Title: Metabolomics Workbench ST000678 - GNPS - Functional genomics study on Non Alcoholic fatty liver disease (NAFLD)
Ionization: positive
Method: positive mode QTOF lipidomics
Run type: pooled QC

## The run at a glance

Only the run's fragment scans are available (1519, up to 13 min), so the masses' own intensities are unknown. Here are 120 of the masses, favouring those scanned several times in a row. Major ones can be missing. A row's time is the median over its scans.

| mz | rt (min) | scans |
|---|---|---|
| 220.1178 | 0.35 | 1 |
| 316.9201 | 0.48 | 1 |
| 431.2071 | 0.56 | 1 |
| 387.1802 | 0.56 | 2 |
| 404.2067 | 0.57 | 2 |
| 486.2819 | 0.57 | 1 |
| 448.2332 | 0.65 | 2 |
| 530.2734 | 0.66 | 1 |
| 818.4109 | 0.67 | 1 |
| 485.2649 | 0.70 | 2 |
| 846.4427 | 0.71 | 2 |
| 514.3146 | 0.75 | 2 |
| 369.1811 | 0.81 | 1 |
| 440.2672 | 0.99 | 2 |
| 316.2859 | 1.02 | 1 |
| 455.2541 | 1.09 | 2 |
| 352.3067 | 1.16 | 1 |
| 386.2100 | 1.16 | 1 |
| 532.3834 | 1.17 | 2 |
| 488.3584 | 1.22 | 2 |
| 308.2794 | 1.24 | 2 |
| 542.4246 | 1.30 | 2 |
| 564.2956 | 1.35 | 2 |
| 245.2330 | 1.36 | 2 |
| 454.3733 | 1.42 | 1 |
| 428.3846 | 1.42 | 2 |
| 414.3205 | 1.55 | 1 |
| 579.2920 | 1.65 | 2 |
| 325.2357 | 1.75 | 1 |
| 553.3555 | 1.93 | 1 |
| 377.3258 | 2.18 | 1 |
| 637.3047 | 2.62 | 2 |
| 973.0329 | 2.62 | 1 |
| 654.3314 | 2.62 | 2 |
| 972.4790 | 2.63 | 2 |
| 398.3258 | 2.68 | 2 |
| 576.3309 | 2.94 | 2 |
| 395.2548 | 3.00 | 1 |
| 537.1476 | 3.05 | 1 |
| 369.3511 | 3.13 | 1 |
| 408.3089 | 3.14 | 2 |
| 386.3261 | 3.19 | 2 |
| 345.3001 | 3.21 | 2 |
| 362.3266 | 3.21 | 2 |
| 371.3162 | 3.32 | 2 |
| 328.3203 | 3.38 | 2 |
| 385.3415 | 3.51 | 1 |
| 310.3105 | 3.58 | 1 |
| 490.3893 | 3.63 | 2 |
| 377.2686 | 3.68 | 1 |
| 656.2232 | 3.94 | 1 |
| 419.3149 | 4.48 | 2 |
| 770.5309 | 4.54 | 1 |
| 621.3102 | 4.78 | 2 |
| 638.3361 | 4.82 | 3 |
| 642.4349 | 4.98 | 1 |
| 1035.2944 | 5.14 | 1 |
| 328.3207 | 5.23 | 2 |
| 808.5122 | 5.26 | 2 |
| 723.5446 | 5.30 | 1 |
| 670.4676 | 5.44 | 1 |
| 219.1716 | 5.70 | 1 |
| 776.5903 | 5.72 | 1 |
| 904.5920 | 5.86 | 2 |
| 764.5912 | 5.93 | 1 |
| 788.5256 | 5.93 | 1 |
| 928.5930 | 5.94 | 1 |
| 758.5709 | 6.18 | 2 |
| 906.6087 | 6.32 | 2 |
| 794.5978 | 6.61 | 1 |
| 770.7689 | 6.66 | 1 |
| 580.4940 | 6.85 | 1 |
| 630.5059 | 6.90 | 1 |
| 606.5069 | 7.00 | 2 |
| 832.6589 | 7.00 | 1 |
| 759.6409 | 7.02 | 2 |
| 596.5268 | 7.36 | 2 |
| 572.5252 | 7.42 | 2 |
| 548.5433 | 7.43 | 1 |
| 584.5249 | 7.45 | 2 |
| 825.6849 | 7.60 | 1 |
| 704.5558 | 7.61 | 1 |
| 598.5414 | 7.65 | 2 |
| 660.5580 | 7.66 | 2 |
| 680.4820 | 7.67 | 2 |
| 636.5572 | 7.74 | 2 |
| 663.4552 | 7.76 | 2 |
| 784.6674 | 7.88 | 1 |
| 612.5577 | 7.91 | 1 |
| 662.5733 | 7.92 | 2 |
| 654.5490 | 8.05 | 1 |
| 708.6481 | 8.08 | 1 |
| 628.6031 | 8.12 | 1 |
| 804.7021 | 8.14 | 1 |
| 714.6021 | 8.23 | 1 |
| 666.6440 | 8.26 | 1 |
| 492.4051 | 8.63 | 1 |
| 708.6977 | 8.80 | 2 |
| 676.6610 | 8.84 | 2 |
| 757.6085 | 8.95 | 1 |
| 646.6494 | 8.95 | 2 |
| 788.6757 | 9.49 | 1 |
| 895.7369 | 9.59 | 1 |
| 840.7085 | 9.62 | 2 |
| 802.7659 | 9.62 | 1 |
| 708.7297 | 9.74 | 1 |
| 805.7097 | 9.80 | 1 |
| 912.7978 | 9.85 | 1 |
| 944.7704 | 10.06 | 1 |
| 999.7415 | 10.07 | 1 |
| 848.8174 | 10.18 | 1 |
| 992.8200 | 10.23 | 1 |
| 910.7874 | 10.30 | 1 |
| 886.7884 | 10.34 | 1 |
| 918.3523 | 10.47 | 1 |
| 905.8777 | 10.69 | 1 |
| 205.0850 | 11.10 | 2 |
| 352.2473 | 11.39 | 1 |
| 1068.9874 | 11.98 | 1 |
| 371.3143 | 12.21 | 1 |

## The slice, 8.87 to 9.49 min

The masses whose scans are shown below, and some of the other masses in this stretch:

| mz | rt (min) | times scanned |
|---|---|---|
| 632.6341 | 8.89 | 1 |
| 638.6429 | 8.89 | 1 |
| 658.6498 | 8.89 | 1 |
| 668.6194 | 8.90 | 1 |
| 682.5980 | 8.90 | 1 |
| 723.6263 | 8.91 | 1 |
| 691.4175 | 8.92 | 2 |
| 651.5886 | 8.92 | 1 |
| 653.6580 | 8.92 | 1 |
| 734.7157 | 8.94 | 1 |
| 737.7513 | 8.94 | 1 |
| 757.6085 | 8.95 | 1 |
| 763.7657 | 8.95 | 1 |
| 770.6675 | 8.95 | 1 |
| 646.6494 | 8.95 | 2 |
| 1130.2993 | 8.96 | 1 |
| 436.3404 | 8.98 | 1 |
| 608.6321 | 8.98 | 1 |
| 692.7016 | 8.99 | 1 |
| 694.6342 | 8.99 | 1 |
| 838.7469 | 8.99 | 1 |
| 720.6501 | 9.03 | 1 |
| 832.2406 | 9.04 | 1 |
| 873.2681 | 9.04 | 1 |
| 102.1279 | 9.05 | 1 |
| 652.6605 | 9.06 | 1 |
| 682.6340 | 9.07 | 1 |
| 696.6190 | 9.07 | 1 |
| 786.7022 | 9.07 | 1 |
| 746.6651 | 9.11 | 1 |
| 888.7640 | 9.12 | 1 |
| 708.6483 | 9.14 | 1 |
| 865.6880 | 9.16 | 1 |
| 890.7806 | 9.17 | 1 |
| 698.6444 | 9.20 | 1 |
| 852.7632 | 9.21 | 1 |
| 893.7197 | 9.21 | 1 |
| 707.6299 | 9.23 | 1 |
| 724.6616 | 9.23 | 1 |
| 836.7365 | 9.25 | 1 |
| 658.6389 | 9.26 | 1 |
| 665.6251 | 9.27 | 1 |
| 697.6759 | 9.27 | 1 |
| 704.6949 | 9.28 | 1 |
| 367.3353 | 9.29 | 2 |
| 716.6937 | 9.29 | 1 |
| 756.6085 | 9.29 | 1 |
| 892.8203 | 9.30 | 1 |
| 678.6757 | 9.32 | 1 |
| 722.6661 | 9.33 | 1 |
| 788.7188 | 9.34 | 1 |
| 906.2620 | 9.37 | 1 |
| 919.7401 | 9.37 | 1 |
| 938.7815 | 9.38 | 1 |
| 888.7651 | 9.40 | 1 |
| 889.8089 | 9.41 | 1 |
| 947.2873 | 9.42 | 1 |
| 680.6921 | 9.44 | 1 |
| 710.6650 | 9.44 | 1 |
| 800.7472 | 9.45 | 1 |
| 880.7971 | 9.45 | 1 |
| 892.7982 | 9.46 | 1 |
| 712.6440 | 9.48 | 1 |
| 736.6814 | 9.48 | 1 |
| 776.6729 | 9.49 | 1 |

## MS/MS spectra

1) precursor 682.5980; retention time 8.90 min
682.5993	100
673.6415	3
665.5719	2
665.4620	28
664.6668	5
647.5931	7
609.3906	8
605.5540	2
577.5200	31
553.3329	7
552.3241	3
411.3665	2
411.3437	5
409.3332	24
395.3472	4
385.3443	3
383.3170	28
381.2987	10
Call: Likely formula C41H76O6 ([M+NH4]+, ion C41H80NO6+). Likely class: Glycerolipids. A better scan would help confirm this.
Peak assignments: 682.5993 = C41H80NO6+ (precursor) | 665.5719 = C41H77O6+ (loss of NH3) | 605.5540 = C39H73O4+ (loss of C2H7NO2) | 577.5200 = C37H69O4+ | 411.3437 = C25H47O4+ | 409.3332 = C25H45O4+ | 383.3170 = C23H43O4+ | 381.2987 = C23H41O4+

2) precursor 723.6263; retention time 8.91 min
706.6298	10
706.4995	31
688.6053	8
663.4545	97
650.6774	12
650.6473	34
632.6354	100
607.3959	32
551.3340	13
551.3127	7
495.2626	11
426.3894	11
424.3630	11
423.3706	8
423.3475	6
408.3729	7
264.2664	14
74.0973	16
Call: Tentative composition C43H83N2O6+. This ion alone may not settle the call.

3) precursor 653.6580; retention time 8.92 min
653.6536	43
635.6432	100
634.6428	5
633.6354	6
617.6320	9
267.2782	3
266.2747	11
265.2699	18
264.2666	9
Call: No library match. Ranked ion formulas (unconfirmed): C41H85N2O3+, score 0.48. Neutral losses: H2O to 635.6432.

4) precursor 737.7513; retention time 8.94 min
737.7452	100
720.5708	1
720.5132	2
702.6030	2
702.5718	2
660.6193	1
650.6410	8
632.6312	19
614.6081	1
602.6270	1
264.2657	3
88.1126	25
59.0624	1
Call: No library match. Ranked ion formulas (unconfirmed): C47H97N2O3+, score 0.24. By mass alone: 88.1126 C5H14N+.

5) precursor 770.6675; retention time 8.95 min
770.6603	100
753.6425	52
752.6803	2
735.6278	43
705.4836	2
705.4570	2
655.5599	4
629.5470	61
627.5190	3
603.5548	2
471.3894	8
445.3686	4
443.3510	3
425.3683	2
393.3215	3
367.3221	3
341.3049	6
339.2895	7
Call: Likely formula C49H84O5 ([M+NH4]+, ion C49H88NO5+).
Peak assignments: 770.6603 = C49H88NO5+ (precursor) | 753.6425 = C49H85O5+ (loss of NH3) | 735.6278 = C49H83O4+ (loss of H2O + NH3) | 629.5470 = C41H73O4+ | 445.3686 = C29H49O3+ | 443.3510 = C29H47O3+ | 367.3221 = C23H43O3+ | 341.3049 = C21H41O3+ | 339.2895 = C21H39O3+

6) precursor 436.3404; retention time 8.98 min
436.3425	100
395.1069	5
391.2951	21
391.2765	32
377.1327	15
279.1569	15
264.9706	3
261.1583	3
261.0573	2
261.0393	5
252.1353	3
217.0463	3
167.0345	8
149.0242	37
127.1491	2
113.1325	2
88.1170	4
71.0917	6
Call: Composition C26H46NO4+; not identified further. A better scan would help confirm this.

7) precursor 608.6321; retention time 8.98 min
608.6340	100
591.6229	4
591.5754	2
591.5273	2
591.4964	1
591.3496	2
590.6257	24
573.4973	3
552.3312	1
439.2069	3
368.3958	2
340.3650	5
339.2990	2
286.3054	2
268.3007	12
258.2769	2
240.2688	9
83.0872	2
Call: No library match. Ranked ion formulas (unconfirmed): C40H82NO2+, score 0.40.

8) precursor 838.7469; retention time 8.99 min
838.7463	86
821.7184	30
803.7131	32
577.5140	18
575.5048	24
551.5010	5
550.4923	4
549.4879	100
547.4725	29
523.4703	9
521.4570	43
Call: Likely formula C51H96O7 ([M+NH4]+, ion C51H100NO7+).
Peak assignments: 838.7463 = C51H100NO7+ (precursor) | 821.7184 = C51H97O7+ (loss of NH3) | 803.7131 = C51H95O6+ (loss of H2O + NH3) | 577.5140 = C37H69O4+ | 551.5010 = C35H67O4+ | 549.4879 = C35H65O4+ | 523.4703 = C33H63O4+ | 521.4570 = C33H61O4+

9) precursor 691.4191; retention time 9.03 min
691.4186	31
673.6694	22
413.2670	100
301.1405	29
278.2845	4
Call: Tentative composition C40H60NaO8+.
Peak assignments: 691.4186 = C40H60NaO8+ (precursor) | 301.1405 = C16H22NaO4+

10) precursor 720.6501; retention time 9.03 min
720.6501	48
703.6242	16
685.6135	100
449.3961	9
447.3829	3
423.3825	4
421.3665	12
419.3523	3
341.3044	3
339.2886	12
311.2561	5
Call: Tentative composition C45H86NO5+.
Peak assignments: 720.6501 = C45H86NO5+ (precursor) | 703.6242 = C45H83O5+ (loss of NH3) | 685.6135 = C45H81O4+ (loss of H2O + NH3) | 449.3961 = C29H53O3+ | 423.3825 = C27H51O3+ | 421.3665 = C27H49O3+ | 339.2886 = C21H39O3+ | 311.2561 = C19H35O3+

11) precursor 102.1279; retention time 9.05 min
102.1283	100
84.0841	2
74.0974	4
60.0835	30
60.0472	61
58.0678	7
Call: Tentative composition C6H16N+.

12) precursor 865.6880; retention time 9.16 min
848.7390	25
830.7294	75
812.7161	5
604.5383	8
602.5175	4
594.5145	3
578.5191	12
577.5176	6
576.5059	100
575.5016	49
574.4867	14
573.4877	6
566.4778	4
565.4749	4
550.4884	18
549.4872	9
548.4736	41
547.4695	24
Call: Tentative composition C53H94NaO7+.

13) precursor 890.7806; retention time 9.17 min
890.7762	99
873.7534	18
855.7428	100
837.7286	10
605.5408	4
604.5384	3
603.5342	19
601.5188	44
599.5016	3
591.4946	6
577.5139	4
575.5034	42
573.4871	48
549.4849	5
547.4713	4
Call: Tentative composition C55H104NO7+.
Peak assignments: 890.7762 = C55H104NO7+ (precursor) | 873.7534 = C55H101O7+ (loss of NH3) | 855.7428 = C55H99O6+ (loss of H2O + NH3) | 837.7286 = C55H97O5+ (loss of 2 H2O + NH3) | 603.5342 = C39H71O4+ | 601.5188 = C39H69O4+ | 591.4946 = C37H67O5+ | 577.5139 = C37H69O4+ | 575.5034 = C37H67O4+ | 573.4871 = C37H65O4+ | 549.4849 = C35H65O4+

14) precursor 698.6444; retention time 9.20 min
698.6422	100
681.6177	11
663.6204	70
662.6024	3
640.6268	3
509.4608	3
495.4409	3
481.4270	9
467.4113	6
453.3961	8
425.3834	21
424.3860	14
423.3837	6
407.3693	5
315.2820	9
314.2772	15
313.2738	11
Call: Tentative composition C46H84NO3+. A better scan would help confirm this.

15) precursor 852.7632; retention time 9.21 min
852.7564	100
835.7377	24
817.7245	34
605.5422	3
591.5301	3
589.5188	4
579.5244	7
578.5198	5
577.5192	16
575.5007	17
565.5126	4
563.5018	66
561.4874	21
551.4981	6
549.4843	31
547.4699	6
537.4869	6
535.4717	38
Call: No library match. No confident formula. Neutral losses: NH3 to 835.7377, H2O + NH3 to 817.7245.

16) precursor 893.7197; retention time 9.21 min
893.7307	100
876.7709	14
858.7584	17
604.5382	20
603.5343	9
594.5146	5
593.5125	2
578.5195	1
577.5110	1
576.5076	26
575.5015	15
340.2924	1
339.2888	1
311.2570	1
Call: Tentative composition C55H98NaO7+.

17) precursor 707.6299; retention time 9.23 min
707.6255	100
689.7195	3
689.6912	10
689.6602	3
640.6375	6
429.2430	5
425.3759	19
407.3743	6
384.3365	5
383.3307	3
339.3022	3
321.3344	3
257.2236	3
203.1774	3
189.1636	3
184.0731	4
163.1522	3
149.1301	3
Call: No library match. No confident formula.

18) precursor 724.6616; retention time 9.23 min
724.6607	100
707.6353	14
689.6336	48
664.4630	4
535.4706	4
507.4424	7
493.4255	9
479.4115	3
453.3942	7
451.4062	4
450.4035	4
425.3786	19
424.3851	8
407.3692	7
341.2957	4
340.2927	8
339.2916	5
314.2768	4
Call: Tentative composition C48H86NO3+.
Structure candidates for C48H82O3 [M+NH4]+, most likely first: 5% CCCCCCCCC=CCCCCCCCC(=O)OC1CCC2(C)C(CCC3(C)C2CC=C2C4CC(C)(C)CCC4(CO)CCC23C)C1(C)C | 4% C=C(C)C1CCC2(COC(=O)CCCCCCCC=CCCCCCCCC)CCC3(C)C(CCC4C5(C)CCC(O)C(C)(C)C5CCC43C)C12 | 4% C=C(C)C1CCC2(C)CCC3(C)C(CCC4C5(C)C(OC(=O)CCCCCCCC=CCCCCCCCC)CC(O)C(C)(C)C5CCC43C)C12 | 87% something else
Peak assignments: 724.6607 = C48H86NO3+ (precursor) | 707.6353 = C48H83O3+ (loss of NH3) | 425.3786 = C30H49O+ | 407.3692 = C30H47+

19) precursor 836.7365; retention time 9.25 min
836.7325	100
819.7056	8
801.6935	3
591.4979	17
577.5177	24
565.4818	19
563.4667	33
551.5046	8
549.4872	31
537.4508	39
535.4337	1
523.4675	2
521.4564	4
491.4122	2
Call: Likely formula C51H94O7 ([M+NH4]+, ion C51H98NO7+). Likely class: Glycerolipids.
Peak assignments: 836.7325 = C51H98NO7+ (precursor) | 819.7056 = C51H95O7+ (loss of NH3) | 801.6935 = C51H93O6+ (loss of H2O + NH3) | 591.4979 = C37H67O5+ | 577.5177 = C37H69O4+ | 565.4818 = C35H65O5+ | 563.4667 = C35H63O5+ | 551.5046 = C35H67O4+ | 549.4872 = C35H65O4+ | 537.4508 = C33H61O5+ | 523.4675 = C33H63O4+ | 521.4564 = C33H61O4+ | 491.4122 = C31H55O4+

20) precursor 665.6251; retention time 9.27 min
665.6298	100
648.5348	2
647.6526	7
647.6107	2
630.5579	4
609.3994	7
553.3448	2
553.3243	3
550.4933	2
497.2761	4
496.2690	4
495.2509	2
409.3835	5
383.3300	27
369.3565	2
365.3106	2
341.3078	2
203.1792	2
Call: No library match. Ranked ion formulas (unconfirmed): C46H81O2+, score 0.33.

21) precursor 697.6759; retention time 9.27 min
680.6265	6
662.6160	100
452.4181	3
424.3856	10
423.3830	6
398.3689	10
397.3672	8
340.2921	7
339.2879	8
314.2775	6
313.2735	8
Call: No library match. Ranked ion formulas (unconfirmed): C44H89O5+, score 0.20.

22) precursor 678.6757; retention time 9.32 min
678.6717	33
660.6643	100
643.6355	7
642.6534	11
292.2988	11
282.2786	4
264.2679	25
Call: A weak lead: Cer 44:1;O2, C44H87NO3, [M+H]+.
Peak assignments: 678.6717 = C44H88NO3+ (precursor) | 660.6643 = C44H86NO2+ (loss of H2O) | 643.6355 = C44H83O2+ (loss of H2O + NH3) | 642.6534 = C44H84NO+ (loss of 2 H2O) | 292.2988 = C20H38N+ | 264.2679 = C18H34N+

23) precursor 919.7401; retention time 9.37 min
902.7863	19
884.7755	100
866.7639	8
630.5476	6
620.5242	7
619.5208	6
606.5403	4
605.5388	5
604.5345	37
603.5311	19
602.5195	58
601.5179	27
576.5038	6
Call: Composition C57H100NaO7+; not identified further. This ion alone may not settle the call.

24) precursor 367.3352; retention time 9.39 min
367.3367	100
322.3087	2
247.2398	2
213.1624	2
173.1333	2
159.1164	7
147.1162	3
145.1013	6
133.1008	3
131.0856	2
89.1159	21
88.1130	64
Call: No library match. No confident formula. By mass alone: 159.1164 C12H15+, 145.1013 C11H13+, 133.1008 C10H13+, 88.1130 C5H14N+.

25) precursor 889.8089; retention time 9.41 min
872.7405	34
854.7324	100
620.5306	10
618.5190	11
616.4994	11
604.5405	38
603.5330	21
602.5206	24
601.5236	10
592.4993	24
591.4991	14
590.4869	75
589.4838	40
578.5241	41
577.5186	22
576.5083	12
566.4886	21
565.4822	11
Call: Tentative composition C60H105O4+.

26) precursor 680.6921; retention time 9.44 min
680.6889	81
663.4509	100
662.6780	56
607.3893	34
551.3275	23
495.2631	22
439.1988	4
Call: Composition C44H90NO3+; not identified further. Some main peaks are unassigned, so the spectrum may be mixed.

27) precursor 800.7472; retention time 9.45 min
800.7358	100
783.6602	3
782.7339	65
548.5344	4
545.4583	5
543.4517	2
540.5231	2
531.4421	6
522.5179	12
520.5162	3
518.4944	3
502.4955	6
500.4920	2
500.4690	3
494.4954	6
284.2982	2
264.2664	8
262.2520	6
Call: Likely formula C52H97NO4 ([M+H]+, ion C52H98NO4+).
Structure candidates for C52H97NO4 [M+H]+, most likely first: 8% CCCCCC=CCC=CCCCCCCCC(=O)OCC(NC(=O)CCCCCCCCCCCCCCC)C(O)C=CCCCCCCCCCCCCC (in silico) | 3% CCCCCC=CCC=CCCCCCCCC(=O)NC(COC(=O)CCCCCCCCCCCCCCC)C(O)C=CCCCCCCCCCCCCC (in silico) | 89% something else
Peak assignments: 782.7339 = C52H96NO3+ (loss of H2O) | 545.4583 = C35H61O4+ | 531.4421 = C34H59O4+ | 518.4944 = C34H64NO2+ | 502.4955 = C34H64NO+ | 500.4690 = C30H62NO4+ | 494.4954 = C32H64NO2+ | 264.2664 = C18H34N+ | 262.2520 = C18H32N+

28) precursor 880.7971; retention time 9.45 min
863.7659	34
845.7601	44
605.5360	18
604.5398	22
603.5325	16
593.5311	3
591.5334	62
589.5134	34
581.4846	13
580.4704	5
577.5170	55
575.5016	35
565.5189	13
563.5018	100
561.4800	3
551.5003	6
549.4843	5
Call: Tentative composition C54H106NO7+.
Peak assignments: 863.7659 = C54H103O7+ (loss of NH3) | 845.7601 = C54H101O6+ (loss of H2O + NH3) | 605.5360 = C35H73O7+ | 591.5334 = C38H71O4+ | 577.5170 = C37H69O4+ | 565.5189 = C36H69O4+ | 563.5018 = C36H67O4+ | 551.5003 = C35H67O4+ | 549.4843 = C35H65O4+

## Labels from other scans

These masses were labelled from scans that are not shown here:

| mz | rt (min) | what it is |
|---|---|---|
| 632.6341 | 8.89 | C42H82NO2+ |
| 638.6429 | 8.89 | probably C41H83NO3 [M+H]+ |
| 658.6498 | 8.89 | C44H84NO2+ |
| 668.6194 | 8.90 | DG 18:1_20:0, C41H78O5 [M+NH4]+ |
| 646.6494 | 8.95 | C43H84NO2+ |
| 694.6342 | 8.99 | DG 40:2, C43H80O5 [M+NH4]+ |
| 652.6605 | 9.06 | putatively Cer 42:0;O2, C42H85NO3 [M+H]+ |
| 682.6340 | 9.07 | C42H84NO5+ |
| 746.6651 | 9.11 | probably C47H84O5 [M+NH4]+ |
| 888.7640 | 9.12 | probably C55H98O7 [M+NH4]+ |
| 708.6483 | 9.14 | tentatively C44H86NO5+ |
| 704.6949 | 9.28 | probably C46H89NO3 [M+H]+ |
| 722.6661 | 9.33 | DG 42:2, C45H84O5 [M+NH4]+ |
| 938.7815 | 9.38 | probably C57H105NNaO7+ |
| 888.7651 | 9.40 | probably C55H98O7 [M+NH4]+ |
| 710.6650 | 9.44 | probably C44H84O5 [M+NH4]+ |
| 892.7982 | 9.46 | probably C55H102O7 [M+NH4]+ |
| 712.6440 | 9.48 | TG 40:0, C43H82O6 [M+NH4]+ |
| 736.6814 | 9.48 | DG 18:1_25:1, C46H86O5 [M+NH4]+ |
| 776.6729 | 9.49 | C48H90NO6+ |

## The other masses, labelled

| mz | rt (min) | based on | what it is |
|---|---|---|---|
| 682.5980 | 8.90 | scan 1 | probably C41H76O6 [M+NH4]+ |
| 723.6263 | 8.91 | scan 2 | tentatively C43H83N2O6+ |
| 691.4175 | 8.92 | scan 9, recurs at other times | tentatively C40H60NaO8+ (perhaps background, or a peak's tail) |
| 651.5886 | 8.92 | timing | probably [M+H]+ of the molecule that gives 668.6194 (DG 18:1_20:0) |
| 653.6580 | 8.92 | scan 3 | unknown |
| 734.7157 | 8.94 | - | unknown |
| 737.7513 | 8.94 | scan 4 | unknown |
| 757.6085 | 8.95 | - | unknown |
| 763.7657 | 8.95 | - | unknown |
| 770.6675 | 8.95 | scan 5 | probably C49H84O5 [M+NH4]+ |
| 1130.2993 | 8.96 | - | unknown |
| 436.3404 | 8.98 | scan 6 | probably C26H46NO4+ |
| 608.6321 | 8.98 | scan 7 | unknown |
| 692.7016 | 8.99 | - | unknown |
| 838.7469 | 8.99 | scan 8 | probably C51H96O7 [M+NH4]+ |
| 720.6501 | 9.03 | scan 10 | tentatively C45H86NO5+ |
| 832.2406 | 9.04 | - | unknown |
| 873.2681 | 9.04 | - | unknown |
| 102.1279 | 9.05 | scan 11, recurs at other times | tentatively C6H16N+ (perhaps background, or a peak's tail) |
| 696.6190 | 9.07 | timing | probably [M+2Na-H]+ of the molecule that gives 652.6605 (putatively Cer 42:0;O2) |
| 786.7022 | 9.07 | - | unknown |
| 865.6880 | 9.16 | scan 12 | tentatively C53H94NaO7+ |
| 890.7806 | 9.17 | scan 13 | tentatively C55H104NO7+ |
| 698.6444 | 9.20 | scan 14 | tentatively C46H84NO3+ |
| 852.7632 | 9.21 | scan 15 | unknown |
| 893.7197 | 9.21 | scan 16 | tentatively C55H98NaO7+ |
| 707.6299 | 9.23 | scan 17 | unknown |
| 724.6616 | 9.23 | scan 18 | tentatively C48H86NO3+ |
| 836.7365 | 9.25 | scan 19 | probably C51H94O7 [M+NH4]+ |
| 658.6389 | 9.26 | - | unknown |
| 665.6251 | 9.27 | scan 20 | unknown |
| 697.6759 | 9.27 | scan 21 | unknown |
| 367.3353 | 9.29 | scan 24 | unknown |
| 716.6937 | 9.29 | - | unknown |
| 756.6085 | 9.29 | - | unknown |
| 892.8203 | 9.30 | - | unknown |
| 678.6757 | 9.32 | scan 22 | tentatively Cer 44:1;O2, C44H87NO3 [M+H]+ |
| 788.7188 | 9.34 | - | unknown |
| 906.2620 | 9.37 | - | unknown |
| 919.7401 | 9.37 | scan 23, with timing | probably C57H100NaO7+, though it may just be [M+2Na-H]+ of the molecule that gives 892.7982 (C55H102O7) |
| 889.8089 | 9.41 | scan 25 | tentatively C60H105O4+ |
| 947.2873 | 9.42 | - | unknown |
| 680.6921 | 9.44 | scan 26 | probably C44H90NO3+ (the spectrum may be mixed) |
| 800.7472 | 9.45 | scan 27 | probably C52H97NO4 [M+H]+ |
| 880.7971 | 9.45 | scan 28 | tentatively C54H106NO7+ |

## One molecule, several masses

- At 8.90 min, 2 masses probably come from one molecule, DG 18:1_20:0 (C41H78O5): 668.6194 [M+NH4]+ and 651.5886 [M+H]+.
- At 9.06 min, 2 masses probably come from one molecule, putatively Cer 42:0;O2 (C42H85NO3): 652.6605 [M+H]+ and 696.6190 [M+2Na-H]+.